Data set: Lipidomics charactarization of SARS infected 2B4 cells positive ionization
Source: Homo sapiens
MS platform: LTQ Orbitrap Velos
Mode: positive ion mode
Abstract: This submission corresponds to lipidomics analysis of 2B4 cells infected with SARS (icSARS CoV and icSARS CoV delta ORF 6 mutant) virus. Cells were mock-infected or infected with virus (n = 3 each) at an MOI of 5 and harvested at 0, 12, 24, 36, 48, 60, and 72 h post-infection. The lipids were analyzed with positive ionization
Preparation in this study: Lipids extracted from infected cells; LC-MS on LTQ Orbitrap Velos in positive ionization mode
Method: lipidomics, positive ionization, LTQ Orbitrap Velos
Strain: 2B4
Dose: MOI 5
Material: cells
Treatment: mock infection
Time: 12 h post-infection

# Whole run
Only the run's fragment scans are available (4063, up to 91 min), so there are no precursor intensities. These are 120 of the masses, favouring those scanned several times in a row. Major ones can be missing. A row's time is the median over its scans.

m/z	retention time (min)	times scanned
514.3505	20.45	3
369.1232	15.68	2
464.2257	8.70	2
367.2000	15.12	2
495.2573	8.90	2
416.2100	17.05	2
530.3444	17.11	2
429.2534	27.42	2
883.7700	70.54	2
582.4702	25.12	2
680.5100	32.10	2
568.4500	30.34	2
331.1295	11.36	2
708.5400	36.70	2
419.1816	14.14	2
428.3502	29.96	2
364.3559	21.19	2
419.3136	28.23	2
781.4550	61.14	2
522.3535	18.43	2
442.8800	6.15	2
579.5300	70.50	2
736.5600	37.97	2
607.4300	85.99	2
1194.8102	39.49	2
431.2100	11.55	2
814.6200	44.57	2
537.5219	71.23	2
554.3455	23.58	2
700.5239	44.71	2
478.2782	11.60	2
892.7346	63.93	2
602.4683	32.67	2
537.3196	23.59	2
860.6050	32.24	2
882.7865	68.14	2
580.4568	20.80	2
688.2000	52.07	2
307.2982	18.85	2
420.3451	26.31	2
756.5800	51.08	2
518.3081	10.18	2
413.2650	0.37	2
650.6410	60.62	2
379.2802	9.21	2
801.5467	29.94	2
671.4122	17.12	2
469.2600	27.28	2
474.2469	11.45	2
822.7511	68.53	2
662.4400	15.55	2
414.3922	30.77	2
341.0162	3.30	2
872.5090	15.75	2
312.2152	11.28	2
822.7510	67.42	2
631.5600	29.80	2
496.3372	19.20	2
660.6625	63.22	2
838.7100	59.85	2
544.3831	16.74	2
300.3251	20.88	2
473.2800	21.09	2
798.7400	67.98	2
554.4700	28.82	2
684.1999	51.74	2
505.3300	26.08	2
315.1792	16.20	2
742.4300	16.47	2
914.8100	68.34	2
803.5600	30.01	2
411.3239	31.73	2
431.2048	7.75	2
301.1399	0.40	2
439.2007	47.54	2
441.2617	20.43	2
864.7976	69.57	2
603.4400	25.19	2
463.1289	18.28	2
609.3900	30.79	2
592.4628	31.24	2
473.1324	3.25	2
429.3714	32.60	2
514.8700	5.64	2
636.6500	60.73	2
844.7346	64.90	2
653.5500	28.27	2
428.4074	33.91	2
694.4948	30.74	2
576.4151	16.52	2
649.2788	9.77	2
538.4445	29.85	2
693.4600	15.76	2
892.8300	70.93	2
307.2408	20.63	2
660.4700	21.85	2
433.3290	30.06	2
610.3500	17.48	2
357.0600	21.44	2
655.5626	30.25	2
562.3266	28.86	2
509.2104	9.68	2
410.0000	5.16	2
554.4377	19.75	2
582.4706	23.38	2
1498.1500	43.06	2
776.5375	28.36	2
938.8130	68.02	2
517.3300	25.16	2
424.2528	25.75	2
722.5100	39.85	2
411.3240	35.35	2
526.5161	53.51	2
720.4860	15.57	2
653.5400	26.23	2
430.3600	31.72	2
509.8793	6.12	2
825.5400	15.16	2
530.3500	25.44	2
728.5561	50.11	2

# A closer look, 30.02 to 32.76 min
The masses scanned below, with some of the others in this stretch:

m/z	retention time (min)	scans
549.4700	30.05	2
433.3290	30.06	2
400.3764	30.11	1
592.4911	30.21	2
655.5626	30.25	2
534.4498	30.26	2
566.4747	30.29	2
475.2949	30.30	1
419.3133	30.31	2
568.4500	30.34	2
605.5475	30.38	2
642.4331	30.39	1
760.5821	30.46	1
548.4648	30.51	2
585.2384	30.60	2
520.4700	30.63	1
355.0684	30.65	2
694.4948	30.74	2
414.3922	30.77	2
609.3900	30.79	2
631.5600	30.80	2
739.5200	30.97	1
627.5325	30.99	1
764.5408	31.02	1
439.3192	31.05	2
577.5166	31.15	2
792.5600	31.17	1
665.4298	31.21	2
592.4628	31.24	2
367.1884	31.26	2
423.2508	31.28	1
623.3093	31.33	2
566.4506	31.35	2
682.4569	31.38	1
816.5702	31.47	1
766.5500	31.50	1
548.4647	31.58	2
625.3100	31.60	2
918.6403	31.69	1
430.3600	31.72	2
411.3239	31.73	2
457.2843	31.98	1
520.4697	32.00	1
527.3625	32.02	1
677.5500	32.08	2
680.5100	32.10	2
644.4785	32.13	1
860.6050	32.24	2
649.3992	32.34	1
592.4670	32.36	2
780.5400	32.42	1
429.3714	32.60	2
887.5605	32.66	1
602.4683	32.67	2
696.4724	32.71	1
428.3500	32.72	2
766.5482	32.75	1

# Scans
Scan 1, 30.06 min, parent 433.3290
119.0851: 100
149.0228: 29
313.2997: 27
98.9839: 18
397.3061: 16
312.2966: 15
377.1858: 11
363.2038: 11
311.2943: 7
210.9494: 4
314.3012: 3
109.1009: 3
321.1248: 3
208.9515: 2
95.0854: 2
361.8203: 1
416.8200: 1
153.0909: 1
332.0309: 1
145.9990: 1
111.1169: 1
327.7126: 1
Best ion formula, uncertain: C27H45O4+. A better scan would help confirm this. Confidence 0.78.
Peak formulas, by exact mass:
- 119.0851 C9H11+
- 149.0228 C8H5O3+
- 311.2943 C20H39O2+ loss of C7H6O2

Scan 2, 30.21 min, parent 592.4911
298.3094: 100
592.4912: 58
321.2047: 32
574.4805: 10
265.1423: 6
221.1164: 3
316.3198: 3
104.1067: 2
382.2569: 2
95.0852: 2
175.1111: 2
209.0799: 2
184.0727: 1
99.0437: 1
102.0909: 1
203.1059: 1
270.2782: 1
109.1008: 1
Ion C36H66NO5+; neutral C36H65NO5, RDBE 5; structure open.
Peak formulas, by exact mass:
- 265.1423 C15H21O4+
- 298.3094 C19H40NO+
- 321.2047 C19H29O4+
- 574.4805 C36H64NO4+ loss of H2O
- 592.4912 precursor

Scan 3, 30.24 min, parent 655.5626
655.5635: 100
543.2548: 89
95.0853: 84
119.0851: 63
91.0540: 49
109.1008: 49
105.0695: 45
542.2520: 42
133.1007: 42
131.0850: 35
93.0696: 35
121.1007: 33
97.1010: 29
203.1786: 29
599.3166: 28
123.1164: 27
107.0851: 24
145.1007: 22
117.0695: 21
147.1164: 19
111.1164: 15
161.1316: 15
Ion formula C43H75O4+; adduct and structure open. Confidence 0.97. Likely class: Glycerolipids.
Peak formulas, by exact mass:
- 91.0540 C7H7+
- 93.0696 C7H9+
- 95.0853 C7H11+
- 97.1010 C7H13+
- 105.0695 C8H9+
- 107.0851 C8H11+
- 109.1008 C8H13+
- 111.1164 C8H15+
- 117.0695 C9H9+
- 119.0851 C9H11+
- 121.1007 C9H13+
- 123.1164 C9H15+
- 131.0850 C10H11+
- 133.1007 C10H13+
- 145.1007 C11H13+
- 147.1164 C11H15+
- 161.1316 C12H17+
- 203.1786 C15H23+
- 655.5635 precursor

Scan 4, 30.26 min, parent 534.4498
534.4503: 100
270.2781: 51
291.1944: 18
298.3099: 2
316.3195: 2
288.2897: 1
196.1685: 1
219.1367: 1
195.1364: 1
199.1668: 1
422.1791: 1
Precursor ion composition C33H60NO4+; no structure assigned.
Peak formulas, by exact mass:
- 270.2781 C17H36NO+
- 291.1944 C18H27O3+
- 534.4503 precursor

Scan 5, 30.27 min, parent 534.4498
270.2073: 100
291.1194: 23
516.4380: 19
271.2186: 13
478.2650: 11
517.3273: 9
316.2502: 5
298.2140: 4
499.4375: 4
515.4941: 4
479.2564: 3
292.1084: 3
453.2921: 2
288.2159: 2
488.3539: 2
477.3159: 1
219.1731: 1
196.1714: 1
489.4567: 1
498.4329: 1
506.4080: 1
Best ion formula, uncertain: C33H60NO4+.

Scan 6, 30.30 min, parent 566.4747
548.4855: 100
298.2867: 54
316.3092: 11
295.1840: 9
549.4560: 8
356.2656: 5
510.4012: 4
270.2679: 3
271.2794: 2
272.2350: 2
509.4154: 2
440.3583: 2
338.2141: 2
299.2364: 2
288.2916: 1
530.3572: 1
Best ion formula, uncertain: C34H64NO5+. A better scan would help confirm this.

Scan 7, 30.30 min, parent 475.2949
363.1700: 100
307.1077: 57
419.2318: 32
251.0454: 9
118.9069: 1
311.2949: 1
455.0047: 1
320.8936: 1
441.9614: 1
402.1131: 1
Likely formula C28H43O4P ([M+H]+, ion C28H44O4P+). Confidence 0.99. Likely class: Organic phosphoric acids and derivatives.
Candidates for C28H43O4P [M+H]+, with the chance of each:
- 0.36 bis(2,4-ditert-butylphenyl) hydrogen phosphate, CC(C)(C)c1ccc(OP(=O)(O)Oc2ccc(C(C)(C)C)cc2C(C)(C)C)c(C(C)(C)C)c1
- 0.64 not listed
Peak formulas, by exact mass:
- 251.0454 C12H12O4P+
- 307.1077 C16H20O4P+ loss of C12H24
- 363.1700 C20H28O4P+ loss of C8H16
- 419.2318 C24H36O4P+ loss of C4H8

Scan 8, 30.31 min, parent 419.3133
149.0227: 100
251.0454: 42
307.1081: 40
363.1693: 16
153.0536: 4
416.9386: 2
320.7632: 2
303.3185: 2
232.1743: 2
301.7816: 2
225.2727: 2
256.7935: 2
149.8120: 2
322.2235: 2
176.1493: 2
Likely formula C26H42O4 ([M+H]+, ion C26H43O4+). Confidence 0.93. Likely class: Benzene and substituted derivatives.
Peak formulas, by exact mass:
- 149.0227 C8H5O3+
- 153.0536 C8H9O3+

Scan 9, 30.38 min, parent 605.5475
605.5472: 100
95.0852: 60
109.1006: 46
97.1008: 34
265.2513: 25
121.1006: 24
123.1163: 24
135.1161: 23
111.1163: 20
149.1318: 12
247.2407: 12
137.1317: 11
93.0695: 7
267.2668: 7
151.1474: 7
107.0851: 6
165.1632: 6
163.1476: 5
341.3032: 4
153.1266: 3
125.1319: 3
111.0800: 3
Likely formula C39H74O5 ([M+H-H2O]+, ion C39H73O4+). Confidence 0.95. Likely class: Glycerolipids.
Peak formulas, by exact mass:
- 93.0695 C7H9+
- 95.0852 C7H11+
- 97.1008 C7H13+
- 107.0851 C8H11+
- 109.1006 C8H13+
- 111.0800 C7H11O+
- 111.1163 C8H15+
- 121.1006 C9H13+
- 123.1163 C9H15+
- 125.1319 C9H17+
- 135.1161 C10H15+
- 137.1317 C10H17+
- 149.1318 C11H17+
- 151.1474 C11H19+
- 153.1266 C10H17O+
- 163.1476 C12H19+
- 165.1632 C12H21+
- 247.2407 C18H31+
- 265.2513 C18H33O+
- 267.2668 C18H35O+
- 341.3032 C21H41O3+
- 605.5472 precursor

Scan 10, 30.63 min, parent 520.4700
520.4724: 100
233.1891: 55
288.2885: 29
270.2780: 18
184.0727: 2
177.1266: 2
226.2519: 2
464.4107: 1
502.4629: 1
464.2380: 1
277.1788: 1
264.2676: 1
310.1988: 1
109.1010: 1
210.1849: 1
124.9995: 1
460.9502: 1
Level 4: C33H61NO3 | [M+H]+.
Peak formulas, by exact mass:
- 233.1891 C16H25O+
- 270.2780 C17H36NO+
- 288.2885 C17H38NO2+
- 520.4724 precursor

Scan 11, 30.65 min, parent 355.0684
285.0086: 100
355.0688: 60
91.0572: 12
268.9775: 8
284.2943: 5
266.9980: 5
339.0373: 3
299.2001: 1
Reads as siloxane background ion. Confidence 0.95.

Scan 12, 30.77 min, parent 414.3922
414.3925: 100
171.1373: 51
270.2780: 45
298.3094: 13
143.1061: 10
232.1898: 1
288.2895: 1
Ion formula C25H52NO3+; adduct and structure open. Confidence 0.95.
Peak formulas, by exact mass:
- 143.1061 C8H15O2+
- 171.1373 C10H19O2+
- 270.2780 C17H36NO+ loss of C8H16O2
- 298.3094 C19H40NO+ loss of C6H12O2
- 414.3925 precursor

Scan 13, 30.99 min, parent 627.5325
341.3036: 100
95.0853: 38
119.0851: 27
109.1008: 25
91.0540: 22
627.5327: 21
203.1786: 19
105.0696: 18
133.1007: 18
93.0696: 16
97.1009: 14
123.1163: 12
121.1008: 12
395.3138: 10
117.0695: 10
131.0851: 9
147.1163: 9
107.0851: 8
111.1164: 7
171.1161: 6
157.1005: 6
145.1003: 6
Likely formula C41H72O5 ([M+H-H2O]+, ion C41H71O4+). Confidence 0.95. Likely class: Glycerolipids.
Peak formulas, by exact mass:
- 91.0540 C7H7+
- 93.0696 C7H9+
- 95.0853 C7H11+
- 97.1009 C7H13+
- 105.0696 C8H9+
- 107.0851 C8H11+
- 109.1008 C8H13+
- 111.1164 C8H15+
- 117.0695 C9H9+
- 119.0851 C9H11+
- 121.1008 C9H13+
- 123.1163 C9H15+
- 131.0851 C10H11+
- 133.1007 C10H13+
- 145.1003 C11H13+
- 147.1163 C11H15+
- 157.1005 C12H13+
- 171.1161 C13H15+
- 203.1786 C15H23+
- 341.3036 C21H41O3+
- 395.3138 C24H43O4+
- 627.5327 precursor

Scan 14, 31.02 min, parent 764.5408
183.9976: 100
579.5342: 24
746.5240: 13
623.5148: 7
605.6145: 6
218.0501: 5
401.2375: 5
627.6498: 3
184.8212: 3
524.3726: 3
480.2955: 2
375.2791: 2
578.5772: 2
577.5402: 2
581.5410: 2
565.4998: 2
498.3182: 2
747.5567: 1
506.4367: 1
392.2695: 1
Best ion formula, uncertain: C40H79NO10P+. Some main peaks are unassigned, so the spectrum may be mixed.

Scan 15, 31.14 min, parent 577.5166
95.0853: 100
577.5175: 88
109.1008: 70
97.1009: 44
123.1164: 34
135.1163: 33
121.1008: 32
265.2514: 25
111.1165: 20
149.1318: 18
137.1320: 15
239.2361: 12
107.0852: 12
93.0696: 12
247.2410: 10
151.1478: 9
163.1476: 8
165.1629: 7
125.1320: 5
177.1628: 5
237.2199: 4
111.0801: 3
Ion formula C37H69O4+; adduct and structure open. Confidence 1.00. Likely class: Glycerolipids.
Peak formulas, by exact mass:
- 93.0696 C7H9+
- 95.0853 C7H11+
- 97.1009 C7H13+
- 107.0852 C8H11+
- 109.1008 C8H13+
- 111.1165 C8H15+
- 121.1008 C9H13+
- 123.1164 C9H15+
- 125.1320 C9H17+
- 135.1163 C10H15+
- 137.1320 C10H17+
- 149.1318 C11H17+
- 151.1478 C11H19+
- 163.1476 C12H19+
- 165.1629 C12H21+
- 177.1628 C13H21+
- 239.2361 C16H31O+
- 247.2410 C18H31+
- 265.2514 C18H33O+
- 577.5175 precursor

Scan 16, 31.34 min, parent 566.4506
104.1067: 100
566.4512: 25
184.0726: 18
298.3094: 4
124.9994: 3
Ion formula C30H65NO6P+; adduct and structure open. Confidence 1.00. Likely class: Glycerophospholipids.
Peak formulas, by exact mass:
- 104.1067 C5H14NO+
- 184.0726 C5H15NO4P+
- 566.4512 precursor

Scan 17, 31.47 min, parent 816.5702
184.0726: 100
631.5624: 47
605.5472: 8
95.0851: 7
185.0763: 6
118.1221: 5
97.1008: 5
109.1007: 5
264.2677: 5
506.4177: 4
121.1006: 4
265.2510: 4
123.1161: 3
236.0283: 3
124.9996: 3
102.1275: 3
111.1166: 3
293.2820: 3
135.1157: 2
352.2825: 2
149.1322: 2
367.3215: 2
Fragments are those of a phosphatidylserine. Mass fits PS 38:2, C44H82NO10P, as [M+H]+.
Peak formulas, by exact mass:
- 95.0851 C7H11+
- 97.1008 C7H13+
- 109.1007 C8H13+
- 118.1221 C6H16NO+
- 264.2677 C18H34N+
- 605.5472 C39H73O4+
- 631.5624 C41H75O4+ loss of C3H8NO6P

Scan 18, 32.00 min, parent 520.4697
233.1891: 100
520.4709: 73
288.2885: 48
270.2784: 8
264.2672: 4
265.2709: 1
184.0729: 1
Best formula C33H61NO3 as [M+H]+; not identified further.
Peak formulas, by exact mass:
- 233.1891 C16H25O+
- 264.2672 C18H34N+
- 270.2784 C17H36NO+
- 288.2885 C17H38NO2+
- 520.4709 precursor

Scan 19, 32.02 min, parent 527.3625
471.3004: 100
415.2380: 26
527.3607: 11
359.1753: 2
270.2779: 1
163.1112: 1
Likely formula C33H51O3P ([M+H]+, ion C33H52O3P+). Confidence 0.82. Likely class: Benzene and substituted derivatives.
Candidates for C33H51O3P [M+H]+, with the chance of each:
- 0.12 CC(C)(C)OP1Oc2c(cc(C(C)(C)C)cc2C(C)(C)C)Cc2cc(C(C)(C)C)cc(C(C)(C)C)c2O1
- 0.10 CCCCOP1Oc2c(cc(C(C)(C)C)cc2C(C)(C)C)Cc2cc(C(C)(C)C)cc(C(C)(C)C)c2O1 (in silico)
- 0.07 CC(C)COP1Oc2c(cc(C(C)(C)C)cc2C(C)(C)C)Cc2cc(C(C)(C)C)cc(C(C)(C)C)c2O1
- 0.04 CCC(C)OP1Oc2c(cc(C(C)(C)C)cc2C(C)(C)C)Cc2cc(C(C)(C)C)cc(C(C)(C)C)c2O1
- 0.67 not listed
Peak formulas, by exact mass:
- 415.2380 C25H36O3P+ loss of C8H16
- 471.3004 C29H44O3P+ loss of C4H8
- 527.3607 precursor

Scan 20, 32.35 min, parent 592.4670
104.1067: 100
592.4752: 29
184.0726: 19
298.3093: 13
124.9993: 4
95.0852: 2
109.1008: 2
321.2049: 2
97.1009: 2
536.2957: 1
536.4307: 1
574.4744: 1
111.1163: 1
Lipid LPC O-24:1 (C32H66NO6P, [M+H]+); chains and positions are not fixed. Confidence 0.92.
Peak formulas, by exact mass:
- 104.1067 C5H14NO+
- 184.0726 C5H15NO4P+
- 298.3093 C19H40NO+

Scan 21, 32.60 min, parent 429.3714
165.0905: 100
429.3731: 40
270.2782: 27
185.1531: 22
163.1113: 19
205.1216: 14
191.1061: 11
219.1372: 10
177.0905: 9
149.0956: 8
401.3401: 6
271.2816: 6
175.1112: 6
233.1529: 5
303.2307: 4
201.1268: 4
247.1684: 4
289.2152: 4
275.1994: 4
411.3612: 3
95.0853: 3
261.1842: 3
Ion formula C29H49O2+; adduct and structure open. Confidence 0.99. Likely class: Prenol lipids.
Peak formulas, by exact mass:
- 149.0956 C10H13O+
- 163.1113 C11H15O+
- 165.0905 C10H13O2+
- 175.1112 C12H15O+
- 177.0905 C11H13O2+
- 185.1531 C11H21O2+
- 191.1061 C12H15O2+
- 205.1216 C13H17O2+
- 219.1372 C14H19O2+
- 233.1529 C15H21O2+ loss of C14H28
- 303.2307 C20H31O2+ loss of C9H18
- 401.3401 C27H45O2+ loss of C2H4
- 429.3731 precursor

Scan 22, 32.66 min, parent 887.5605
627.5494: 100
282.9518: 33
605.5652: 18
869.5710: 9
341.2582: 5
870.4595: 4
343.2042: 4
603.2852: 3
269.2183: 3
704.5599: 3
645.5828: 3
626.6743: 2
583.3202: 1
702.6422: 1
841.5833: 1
Best ion formula, uncertain: C45H85NaO13P+. A better scan would help confirm this.

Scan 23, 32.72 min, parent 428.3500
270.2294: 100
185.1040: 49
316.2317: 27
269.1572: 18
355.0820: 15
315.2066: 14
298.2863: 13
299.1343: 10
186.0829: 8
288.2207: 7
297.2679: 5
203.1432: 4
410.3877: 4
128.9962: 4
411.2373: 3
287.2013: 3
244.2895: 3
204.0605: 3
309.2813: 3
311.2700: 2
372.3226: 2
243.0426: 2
Best ion formula, uncertain: C28H46NO2+. A better scan would help confirm this. Some main peaks are unassigned, so the spectrum may be mixed.

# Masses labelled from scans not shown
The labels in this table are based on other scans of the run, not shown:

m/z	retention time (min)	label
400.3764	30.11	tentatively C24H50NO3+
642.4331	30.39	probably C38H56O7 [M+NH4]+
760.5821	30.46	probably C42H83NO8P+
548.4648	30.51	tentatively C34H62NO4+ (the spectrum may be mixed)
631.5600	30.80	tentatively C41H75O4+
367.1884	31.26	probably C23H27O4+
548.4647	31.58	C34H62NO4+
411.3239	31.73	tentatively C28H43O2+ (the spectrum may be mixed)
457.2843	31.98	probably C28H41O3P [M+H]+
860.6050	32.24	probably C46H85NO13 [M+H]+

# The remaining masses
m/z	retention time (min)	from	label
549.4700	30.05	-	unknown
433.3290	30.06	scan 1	tentatively C27H45O4+
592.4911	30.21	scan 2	C36H66NO5+
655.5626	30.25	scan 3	C43H75O4+
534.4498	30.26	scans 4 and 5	C33H60NO4+
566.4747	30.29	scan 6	tentatively C34H64NO5+
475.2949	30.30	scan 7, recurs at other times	probably C28H43O4P [M+H]+ (perhaps background, or a peak's tail)
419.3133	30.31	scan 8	probably C26H42O4 [M+H]+
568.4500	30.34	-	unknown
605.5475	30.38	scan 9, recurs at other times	probably C39H74O5 [M+H-H2O]+ (perhaps background, or a peak's tail)
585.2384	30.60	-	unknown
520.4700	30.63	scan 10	probably C33H61NO3 [M+H]+
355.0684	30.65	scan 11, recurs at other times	probably a siloxane background ion (perhaps background, or a peak's tail)
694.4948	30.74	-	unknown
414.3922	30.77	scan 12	C25H52NO3+
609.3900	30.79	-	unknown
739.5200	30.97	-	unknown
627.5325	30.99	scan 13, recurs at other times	probably C41H72O5 [M+H-H2O]+ (perhaps background, or a peak's tail)
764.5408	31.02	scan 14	tentatively C40H79NO10P+ (the spectrum may be mixed)
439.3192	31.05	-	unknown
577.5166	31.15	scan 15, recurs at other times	C37H69O4+ (perhaps background, or a peak's tail)
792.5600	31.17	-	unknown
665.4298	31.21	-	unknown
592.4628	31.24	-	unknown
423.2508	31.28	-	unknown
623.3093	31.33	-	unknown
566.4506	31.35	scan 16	C30H65NO6P+
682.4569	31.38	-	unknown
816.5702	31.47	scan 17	PS 38:2, C44H82NO10P [M+H]+
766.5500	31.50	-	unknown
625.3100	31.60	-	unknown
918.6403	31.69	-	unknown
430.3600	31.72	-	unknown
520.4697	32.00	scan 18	probably C33H61NO3 [M+H]+
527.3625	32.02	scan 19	probably C33H51O3P [M+H]+
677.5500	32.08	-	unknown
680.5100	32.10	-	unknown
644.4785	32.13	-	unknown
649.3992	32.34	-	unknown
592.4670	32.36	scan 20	LPC O-24:1, C32H66NO6P [M+H]+
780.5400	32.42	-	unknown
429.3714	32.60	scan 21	C29H49O2+
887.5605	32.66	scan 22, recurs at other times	tentatively C45H85NaO13P+ (perhaps background, or a peak's tail)
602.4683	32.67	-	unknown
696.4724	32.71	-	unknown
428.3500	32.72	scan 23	tentatively C28H46NO2+ (the spectrum may be mixed)
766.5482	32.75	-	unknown